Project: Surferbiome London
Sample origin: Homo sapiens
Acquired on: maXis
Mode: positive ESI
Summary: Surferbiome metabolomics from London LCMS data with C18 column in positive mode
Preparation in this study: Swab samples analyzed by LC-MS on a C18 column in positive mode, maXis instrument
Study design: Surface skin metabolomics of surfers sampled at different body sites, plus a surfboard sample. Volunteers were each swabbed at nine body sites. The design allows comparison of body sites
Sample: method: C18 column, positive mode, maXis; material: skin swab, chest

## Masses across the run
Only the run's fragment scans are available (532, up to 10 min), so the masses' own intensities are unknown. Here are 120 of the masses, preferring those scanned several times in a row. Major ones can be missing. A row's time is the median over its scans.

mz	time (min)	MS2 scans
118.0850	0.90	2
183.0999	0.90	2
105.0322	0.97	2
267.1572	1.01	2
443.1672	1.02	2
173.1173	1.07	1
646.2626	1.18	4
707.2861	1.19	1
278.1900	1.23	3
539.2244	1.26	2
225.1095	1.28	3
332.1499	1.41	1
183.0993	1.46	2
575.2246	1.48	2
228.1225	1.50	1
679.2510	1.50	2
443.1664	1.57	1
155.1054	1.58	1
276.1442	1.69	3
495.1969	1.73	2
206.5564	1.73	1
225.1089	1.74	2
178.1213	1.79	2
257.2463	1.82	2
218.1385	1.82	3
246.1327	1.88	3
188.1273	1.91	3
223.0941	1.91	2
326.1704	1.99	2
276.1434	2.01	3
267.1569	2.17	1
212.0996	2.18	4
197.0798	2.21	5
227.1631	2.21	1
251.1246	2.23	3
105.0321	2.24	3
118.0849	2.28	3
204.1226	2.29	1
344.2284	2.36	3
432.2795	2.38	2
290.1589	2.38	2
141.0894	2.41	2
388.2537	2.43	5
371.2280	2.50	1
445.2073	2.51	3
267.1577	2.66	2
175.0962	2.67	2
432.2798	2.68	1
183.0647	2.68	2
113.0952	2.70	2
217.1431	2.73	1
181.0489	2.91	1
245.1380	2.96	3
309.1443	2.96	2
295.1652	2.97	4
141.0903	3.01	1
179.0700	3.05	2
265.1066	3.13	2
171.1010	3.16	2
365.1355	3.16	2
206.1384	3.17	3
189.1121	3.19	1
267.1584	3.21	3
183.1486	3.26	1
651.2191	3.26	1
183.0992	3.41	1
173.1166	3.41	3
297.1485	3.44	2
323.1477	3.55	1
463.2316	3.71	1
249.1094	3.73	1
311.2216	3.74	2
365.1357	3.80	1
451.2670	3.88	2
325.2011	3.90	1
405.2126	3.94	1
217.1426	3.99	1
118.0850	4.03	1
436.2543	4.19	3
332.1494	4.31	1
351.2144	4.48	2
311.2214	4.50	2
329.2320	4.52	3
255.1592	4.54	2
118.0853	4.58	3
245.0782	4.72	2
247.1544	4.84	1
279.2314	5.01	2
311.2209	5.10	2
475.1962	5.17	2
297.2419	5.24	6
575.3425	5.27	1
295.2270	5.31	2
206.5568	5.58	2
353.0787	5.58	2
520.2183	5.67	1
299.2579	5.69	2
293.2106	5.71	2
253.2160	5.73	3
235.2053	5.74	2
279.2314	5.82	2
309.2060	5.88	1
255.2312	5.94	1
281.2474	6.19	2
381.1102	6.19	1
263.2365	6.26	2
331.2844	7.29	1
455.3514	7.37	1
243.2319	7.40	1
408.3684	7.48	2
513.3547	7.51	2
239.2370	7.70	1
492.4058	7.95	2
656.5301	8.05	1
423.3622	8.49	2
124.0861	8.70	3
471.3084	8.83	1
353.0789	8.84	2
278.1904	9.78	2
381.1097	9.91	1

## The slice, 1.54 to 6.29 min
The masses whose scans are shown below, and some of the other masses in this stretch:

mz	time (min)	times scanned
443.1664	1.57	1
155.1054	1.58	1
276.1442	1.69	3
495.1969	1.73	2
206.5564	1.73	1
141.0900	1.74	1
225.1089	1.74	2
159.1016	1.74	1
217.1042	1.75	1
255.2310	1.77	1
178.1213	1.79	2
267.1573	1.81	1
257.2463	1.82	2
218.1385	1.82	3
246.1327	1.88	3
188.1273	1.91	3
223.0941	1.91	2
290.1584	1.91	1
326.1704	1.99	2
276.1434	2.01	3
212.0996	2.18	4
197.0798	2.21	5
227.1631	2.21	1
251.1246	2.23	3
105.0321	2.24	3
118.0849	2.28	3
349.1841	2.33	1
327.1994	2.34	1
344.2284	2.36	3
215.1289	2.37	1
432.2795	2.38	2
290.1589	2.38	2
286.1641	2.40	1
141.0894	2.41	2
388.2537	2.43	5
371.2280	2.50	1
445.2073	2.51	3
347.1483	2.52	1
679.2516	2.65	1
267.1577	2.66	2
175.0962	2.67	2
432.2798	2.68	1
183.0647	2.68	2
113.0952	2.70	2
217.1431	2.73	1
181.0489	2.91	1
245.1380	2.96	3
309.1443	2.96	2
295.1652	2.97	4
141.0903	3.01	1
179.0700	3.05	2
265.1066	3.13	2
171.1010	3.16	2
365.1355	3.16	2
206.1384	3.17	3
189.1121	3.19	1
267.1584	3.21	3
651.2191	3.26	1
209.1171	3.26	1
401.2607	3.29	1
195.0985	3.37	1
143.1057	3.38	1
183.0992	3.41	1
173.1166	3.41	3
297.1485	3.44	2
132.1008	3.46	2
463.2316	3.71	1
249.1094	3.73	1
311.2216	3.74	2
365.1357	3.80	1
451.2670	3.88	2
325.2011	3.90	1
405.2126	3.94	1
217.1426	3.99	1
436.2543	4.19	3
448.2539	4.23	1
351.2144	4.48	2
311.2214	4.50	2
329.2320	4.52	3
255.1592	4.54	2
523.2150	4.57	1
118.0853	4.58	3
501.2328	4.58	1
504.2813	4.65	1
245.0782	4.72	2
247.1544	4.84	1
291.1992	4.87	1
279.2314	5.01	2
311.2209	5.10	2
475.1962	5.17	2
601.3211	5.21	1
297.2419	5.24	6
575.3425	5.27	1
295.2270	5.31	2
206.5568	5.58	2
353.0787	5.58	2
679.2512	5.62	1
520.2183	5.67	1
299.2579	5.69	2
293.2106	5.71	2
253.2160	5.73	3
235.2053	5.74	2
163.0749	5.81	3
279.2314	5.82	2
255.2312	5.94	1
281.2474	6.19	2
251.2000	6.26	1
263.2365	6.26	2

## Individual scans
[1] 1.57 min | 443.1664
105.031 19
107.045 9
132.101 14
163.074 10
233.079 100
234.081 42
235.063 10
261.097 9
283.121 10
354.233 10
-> Tentative composition C22H28NaO8+. A better scan would help confirm this.
Annotated peaks:
105.031 C5H6NaO+
163.074 C10H11O2+
233.079 C13H13O4+
261.097 C11H17O7+

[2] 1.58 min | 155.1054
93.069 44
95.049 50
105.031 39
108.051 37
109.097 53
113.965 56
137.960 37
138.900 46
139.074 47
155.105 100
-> By mass alone: 93.069 C7H9+. No confident formula. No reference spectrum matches.

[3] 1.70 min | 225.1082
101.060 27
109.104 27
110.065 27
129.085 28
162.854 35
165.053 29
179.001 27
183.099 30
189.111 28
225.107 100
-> By mass alone: 101.060 C5H9O2+. No confident formula. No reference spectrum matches.

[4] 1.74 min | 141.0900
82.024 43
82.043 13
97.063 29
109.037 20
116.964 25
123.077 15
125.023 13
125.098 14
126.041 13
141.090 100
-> No confident formula. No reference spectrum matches.

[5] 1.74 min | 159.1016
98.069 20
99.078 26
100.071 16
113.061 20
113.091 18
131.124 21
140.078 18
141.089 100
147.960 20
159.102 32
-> Tentative composition C8H15O3+. Some main peaks are unassigned, so the spectrum may be mixed.

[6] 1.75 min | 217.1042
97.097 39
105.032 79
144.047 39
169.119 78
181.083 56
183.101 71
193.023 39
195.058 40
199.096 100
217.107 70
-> Mass differences fit 2 H2O to 181.083. No confident formula. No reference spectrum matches.

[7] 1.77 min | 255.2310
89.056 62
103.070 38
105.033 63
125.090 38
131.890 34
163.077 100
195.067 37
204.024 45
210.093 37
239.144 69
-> Tentative composition C16H31O2+. A better scan would help confirm this. Some main peaks are unassigned, so the spectrum may be mixed.

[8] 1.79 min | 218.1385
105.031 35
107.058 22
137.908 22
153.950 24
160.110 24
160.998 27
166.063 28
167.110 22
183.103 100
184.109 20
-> Tentative composition C10H20NO4+. Some main peaks are unassigned, so the spectrum may be mixed.

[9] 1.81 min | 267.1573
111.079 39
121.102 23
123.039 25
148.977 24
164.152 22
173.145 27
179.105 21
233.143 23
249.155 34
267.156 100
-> No confident formula. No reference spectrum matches.

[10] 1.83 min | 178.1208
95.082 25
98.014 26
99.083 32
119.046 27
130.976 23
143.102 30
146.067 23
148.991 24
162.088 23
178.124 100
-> Mass differences fit C3H9N to 119.046. No confident formula. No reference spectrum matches.

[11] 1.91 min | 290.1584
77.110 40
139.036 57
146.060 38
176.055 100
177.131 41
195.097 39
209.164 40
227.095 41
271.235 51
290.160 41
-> No confident formula. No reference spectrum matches.

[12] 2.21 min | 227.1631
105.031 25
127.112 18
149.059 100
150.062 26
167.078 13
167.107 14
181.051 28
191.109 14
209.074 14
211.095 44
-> Tentative composition C13H23O3+. A better scan would help confirm this. Some main peaks are unassigned, so the spectrum may be mixed.

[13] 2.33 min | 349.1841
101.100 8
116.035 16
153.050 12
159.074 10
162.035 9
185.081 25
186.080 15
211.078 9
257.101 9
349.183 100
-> Ion formula C14H30NaO8+; adduct and structure open. This ion alone may not settle the call.

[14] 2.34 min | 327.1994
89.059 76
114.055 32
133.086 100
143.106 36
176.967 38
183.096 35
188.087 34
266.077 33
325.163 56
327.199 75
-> Tentative composition C14H31O8+. A better scan would help confirm this. Some main peaks are unassigned, so the spectrum may be mixed.

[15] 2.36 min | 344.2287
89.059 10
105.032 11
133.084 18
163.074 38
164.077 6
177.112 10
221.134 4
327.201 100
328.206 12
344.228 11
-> C14H30O8, seen as [M+NH4]+; assigned to heptaethylene glycol, OCCOCCOCCOCCOCCOCCOCCO. Class: Organooxygen compounds.
Annotated peaks:
89.059 C4H9O2+ from *CCOCCO
105.032 C7H5O+
133.084 C6H13O3+ from *CCOCCOCCO
163.074 C10H11O2+
177.112 C8H17O4+ from *CCOCCOCCOCCO
327.201 C14H31O8+ (loss of NH3)
344.228 C14H34NO8+ (precursor)
Possible structures for C14H30O8 [M+NH4]+ (probability):
heptaethylene glycol, OCCOCCOCCOCCOCCOCCOCCO: 90%
not listed: 10%

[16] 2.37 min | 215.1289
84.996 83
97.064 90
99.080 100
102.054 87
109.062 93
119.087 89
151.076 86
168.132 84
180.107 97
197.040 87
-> Tentative composition C11H19O4+. This spectrum alone may not be enough to confirm it. Some main peaks are unassigned, so the spectrum may be mixed.

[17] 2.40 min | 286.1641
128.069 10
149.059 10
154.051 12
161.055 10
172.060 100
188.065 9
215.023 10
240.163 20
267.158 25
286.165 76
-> Ion C14H24NO5+, likely [M+H]+ of C14H23NO5; structure open. A better scan would help confirm this.
Annotated peaks:
149.059 C9H9O2+
172.060 C7H10NO4+
286.165 C14H24NO5+ (precursor)

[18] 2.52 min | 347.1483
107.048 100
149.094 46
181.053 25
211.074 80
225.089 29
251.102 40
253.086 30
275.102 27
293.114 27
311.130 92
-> Tentative composition C19H23O6+.

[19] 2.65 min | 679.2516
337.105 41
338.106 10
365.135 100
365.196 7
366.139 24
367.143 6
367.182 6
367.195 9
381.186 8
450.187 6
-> Tentative composition C36H35N6O8+.
Annotated peaks:
381.186 C16H25N6O5+

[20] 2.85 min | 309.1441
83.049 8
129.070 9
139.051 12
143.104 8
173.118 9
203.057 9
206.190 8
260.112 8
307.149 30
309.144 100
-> By mass alone: 129.070 C10H9+. No confident formula. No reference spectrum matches.

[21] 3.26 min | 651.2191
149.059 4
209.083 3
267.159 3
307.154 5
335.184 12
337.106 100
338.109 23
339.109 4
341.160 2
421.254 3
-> Tentative composition C36H36NaO10+.
Annotated peaks:
307.154 C17H23O5+
335.184 C19H27O5+
337.106 C20H17O5+

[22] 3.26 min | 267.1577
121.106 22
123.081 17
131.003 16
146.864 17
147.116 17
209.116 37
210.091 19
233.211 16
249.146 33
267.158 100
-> Tentative composition C15H23O4+. A better scan would help confirm this.

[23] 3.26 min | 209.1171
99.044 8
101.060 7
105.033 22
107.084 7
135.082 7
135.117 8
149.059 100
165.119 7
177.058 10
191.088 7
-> Ion C12H17O3+, likely [M+H]+ of C12H16O3; structure open.
Annotated peaks:
99.044 C5H7O2+
101.060 C5H9O2+
105.033 C7H5O+
107.084 C8H11+
135.117 C10H15+ (loss of C2H2O3)
149.059 C9H9O2+ (loss of C3H8O)

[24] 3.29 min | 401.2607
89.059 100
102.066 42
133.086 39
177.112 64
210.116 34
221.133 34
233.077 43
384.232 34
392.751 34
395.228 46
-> Mass differences fit NH3 to 384.232. By mass alone: 133.086 C6H13O3+, 89.059 C4H9O2+. Possible markers: 133.086 (polyethylene glycol unit), 89.059 (polyethylene glycol unit). No confident formula. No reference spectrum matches.

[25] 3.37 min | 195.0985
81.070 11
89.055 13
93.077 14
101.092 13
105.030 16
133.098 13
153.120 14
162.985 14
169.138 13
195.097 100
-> Tentative composition C9H16NaO3+. This ion alone may not settle the call.

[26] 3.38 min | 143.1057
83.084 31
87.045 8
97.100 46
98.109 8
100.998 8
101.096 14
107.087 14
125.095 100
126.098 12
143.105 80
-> Mass differences fit H2O to 125.095, CH2O2 to 97.100, C2H4O2 to 83.084. By mass alone: 101.096 C6H13O+, 87.045 C4H7O2+. No confident formula. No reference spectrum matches.

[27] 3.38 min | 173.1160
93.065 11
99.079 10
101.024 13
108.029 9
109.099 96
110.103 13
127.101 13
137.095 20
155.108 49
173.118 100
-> Mass differences fit 2 H2O to 137.095, CH2O2 + H2O to 109.099. No confident formula. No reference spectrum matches.

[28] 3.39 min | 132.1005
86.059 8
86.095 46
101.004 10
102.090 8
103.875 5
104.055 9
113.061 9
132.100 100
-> Mass differences fit CH2O to 102.090, CH2O2 to 86.095, C2H6O to 86.059. By mass alone: 86.095 C5H12N+, 86.059 C4H8NO+. Possible markers: 86.095 (leucine or isoleucine immonium). No confident formula. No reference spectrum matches.

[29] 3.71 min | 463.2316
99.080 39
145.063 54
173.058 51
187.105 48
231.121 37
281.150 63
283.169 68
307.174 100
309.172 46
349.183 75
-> Tentative composition C25H35O8+. A better scan would help confirm this.

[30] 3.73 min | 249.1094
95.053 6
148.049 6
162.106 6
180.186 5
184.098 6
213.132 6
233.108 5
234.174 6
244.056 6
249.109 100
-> Ion formula C12H18NaO4+; adduct and structure open. This ion alone may not settle the call.

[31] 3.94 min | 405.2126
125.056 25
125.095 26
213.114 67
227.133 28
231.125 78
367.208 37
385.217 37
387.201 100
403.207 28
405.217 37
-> Ion formula C19H33O9+; adduct and structure open. A better scan would help confirm this.

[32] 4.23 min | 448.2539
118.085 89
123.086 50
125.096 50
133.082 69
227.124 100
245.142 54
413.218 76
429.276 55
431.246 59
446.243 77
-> Tentative composition C21H38NO9+. This ion alone may not settle the call. Some main peaks are unassigned, so the spectrum may be mixed.

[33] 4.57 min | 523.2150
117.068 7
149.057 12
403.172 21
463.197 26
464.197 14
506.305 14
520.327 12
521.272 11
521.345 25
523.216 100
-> Tentative composition C24H36NaO11+.

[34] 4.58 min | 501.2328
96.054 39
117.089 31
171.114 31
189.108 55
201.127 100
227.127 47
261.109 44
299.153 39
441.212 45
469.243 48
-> Tentative composition C24H37O11+. This ion alone may not settle the call. Some main peaks are unassigned, so the spectrum may be mixed.

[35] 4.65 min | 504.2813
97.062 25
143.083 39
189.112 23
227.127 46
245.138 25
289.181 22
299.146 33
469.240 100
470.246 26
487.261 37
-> Mass differences fit H2O + NH3 to 469.240. No confident formula. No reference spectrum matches.

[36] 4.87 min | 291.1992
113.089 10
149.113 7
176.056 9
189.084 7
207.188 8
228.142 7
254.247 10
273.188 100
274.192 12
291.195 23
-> Mass differences fit H2O to 273.188. No confident formula. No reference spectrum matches.

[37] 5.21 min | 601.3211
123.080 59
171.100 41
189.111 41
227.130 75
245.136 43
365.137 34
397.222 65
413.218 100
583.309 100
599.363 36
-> Mass differences fit H2O to 583.309. No confident formula. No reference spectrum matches.

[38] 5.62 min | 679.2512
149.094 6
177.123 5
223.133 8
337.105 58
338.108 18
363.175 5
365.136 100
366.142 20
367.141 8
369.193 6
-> Tentative composition C36H35N6O8+.
Annotated peaks:
177.123 C7H17N2O3+
223.133 C13H19O3+

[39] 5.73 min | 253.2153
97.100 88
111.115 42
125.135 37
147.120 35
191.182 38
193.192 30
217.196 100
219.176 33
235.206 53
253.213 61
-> By mass alone: 111.115 C8H15+, 97.100 C7H13+. No confident formula. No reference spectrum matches.

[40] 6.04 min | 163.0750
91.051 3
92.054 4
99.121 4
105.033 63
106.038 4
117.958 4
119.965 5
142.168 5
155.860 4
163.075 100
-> Ion formula C10H11O2+; adduct and structure open. A better scan would help confirm this.
Annotated peaks:
105.033 C7H5O+ (loss of C3H6O)
163.075 C10H11O2+ (precursor)
Possible structures (probability):
Allyl benzoate, C=CCOC(=O)c1ccccc1 as [M+H]+: 34%
Benzoylacetone, CC(=O)CC(=O)c1ccccc1 as [M+H]+: 10%
3-hydroxypropyl benzoate, O=C(OCCCO)c1ccccc1 as [M+H-H2O]+: 5%
not listed: 51%

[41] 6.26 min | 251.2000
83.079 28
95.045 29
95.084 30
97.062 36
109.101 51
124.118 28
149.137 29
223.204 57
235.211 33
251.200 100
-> Tentative composition C16H27O2+. Some main peaks are unassigned, so the spectrum may be mixed.

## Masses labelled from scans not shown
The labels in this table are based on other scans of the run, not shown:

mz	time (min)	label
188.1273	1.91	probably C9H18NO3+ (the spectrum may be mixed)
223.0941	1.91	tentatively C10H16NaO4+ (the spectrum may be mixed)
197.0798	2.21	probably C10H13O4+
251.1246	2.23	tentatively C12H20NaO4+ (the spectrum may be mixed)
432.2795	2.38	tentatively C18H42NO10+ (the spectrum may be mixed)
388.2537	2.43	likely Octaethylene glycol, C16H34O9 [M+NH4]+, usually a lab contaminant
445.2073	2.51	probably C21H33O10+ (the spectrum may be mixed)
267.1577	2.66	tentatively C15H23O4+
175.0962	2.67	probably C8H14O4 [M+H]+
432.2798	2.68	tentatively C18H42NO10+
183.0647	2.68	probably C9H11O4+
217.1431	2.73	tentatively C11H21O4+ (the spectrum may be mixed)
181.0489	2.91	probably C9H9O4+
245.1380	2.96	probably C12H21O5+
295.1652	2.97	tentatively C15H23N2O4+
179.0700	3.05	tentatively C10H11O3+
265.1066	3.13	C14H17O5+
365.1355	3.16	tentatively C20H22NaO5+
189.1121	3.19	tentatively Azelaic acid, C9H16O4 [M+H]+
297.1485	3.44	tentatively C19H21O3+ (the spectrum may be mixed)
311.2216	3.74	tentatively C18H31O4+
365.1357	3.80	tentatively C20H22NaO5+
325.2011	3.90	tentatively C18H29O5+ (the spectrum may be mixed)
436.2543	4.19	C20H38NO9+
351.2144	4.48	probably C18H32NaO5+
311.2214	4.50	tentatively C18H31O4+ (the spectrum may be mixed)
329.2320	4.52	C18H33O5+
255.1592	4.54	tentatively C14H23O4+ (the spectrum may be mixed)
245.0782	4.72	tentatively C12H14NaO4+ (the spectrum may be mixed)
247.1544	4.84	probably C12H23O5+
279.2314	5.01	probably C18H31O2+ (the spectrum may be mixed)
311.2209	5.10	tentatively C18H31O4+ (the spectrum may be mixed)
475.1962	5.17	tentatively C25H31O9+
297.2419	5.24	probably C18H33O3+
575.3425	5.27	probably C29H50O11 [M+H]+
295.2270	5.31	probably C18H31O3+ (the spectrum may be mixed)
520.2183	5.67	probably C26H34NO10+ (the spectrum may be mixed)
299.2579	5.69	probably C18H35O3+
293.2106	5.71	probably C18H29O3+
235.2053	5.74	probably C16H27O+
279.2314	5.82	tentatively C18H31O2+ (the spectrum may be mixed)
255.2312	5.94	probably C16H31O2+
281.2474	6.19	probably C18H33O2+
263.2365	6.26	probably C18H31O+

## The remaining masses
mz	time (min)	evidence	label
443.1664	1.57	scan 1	tentatively C22H28NaO8+
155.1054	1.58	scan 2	unlabelled
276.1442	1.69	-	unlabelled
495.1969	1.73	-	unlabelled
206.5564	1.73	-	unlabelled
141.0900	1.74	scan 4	unlabelled
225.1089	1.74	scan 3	unlabelled
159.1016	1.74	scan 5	tentatively C8H15O3+ (the spectrum may be mixed)
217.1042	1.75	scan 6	unlabelled
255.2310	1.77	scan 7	tentatively C16H31O2+ (the spectrum may be mixed)
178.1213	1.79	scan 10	unlabelled
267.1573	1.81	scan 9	unlabelled
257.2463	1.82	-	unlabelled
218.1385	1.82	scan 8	tentatively C10H20NO4+ (the spectrum may be mixed)
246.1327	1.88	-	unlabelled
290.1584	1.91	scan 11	unlabelled
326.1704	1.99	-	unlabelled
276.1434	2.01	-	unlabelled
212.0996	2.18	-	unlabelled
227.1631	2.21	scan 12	tentatively C13H23O3+ (the spectrum may be mixed)
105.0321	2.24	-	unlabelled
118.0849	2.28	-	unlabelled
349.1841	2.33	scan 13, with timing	probably [M+Na]+ of the molecule that gives 344.2284 (heptaethylene glycol), usually a lab contaminant
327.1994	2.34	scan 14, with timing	probably [M+H]+ of the molecule that gives 344.2284 (heptaethylene glycol), usually a lab contaminant
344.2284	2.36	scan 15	heptaethylene glycol, C14H30O8 [M+NH4]+, usually a lab contaminant
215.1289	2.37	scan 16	tentatively C11H19O4+ (the spectrum may be mixed)
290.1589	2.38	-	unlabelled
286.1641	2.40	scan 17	probably C14H23NO5 [M+H]+
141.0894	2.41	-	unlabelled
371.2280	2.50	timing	probably [M+H]+ of the molecule that gives 388.2537 (likely Octaethylene glycol), usually a lab contaminant
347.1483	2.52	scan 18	tentatively C19H23O6+
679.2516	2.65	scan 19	tentatively C36H35N6O8+
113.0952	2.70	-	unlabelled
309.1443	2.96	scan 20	unlabelled
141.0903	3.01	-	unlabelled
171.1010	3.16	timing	probably [M+H-H2O]+ of the molecule that gives 189.1121 (tentatively Azelaic acid)
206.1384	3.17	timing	probably [M+NH4]+ of the molecule that gives 189.1121 (tentatively Azelaic acid)
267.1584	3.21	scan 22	tentatively C15H23O4+
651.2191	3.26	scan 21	tentatively C36H36NaO10+
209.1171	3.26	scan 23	probably C12H16O3 [M+H]+
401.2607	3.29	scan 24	unlabelled
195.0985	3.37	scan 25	tentatively C9H16NaO3+
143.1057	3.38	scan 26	unlabelled
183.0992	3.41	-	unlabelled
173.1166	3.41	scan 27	unlabelled
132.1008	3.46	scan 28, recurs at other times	unlabelled (perhaps background, or a peak's tail)
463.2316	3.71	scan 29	tentatively C25H35O8+
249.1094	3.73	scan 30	probably C12H18NaO4+
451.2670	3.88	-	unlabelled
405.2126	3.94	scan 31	probably C19H33O9+
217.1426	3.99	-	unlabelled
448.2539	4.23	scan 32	tentatively C21H38NO9+ (the spectrum may be mixed)
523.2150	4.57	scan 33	tentatively C24H36NaO11+
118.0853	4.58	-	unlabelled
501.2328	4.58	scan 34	tentatively C24H37O11+ (the spectrum may be mixed)
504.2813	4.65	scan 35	unlabelled
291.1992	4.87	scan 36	unlabelled
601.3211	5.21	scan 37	unlabelled
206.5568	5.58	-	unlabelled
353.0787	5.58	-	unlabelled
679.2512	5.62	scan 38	tentatively C36H35N6O8+
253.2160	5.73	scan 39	unlabelled
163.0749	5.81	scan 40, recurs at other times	probably C10H11O2+ (perhaps background, or a peak's tail)
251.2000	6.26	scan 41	tentatively C16H27O2+ (the spectrum may be mixed)

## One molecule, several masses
- At 2.36 min, 3 masses probably come from one molecule, heptaethylene glycol (C14H30O8), usually a lab contaminant: 344.2284 [M+NH4]+, 327.1994 [M+H]+ and 349.1841 [M+Na]+.
- At 2.43 min, 2 masses probably come from one molecule, likely Octaethylene glycol (C16H34O9), usually a lab contaminant: 388.2537 [M+NH4]+ and 371.2280 [M+H]+.
- At 3.19 min, 3 masses probably come from one molecule, tentatively Azelaic acid (C9H16O4): 189.1121 [M+H]+, 206.1384 [M+NH4]+ and 171.1010 [M+H-H2O]+.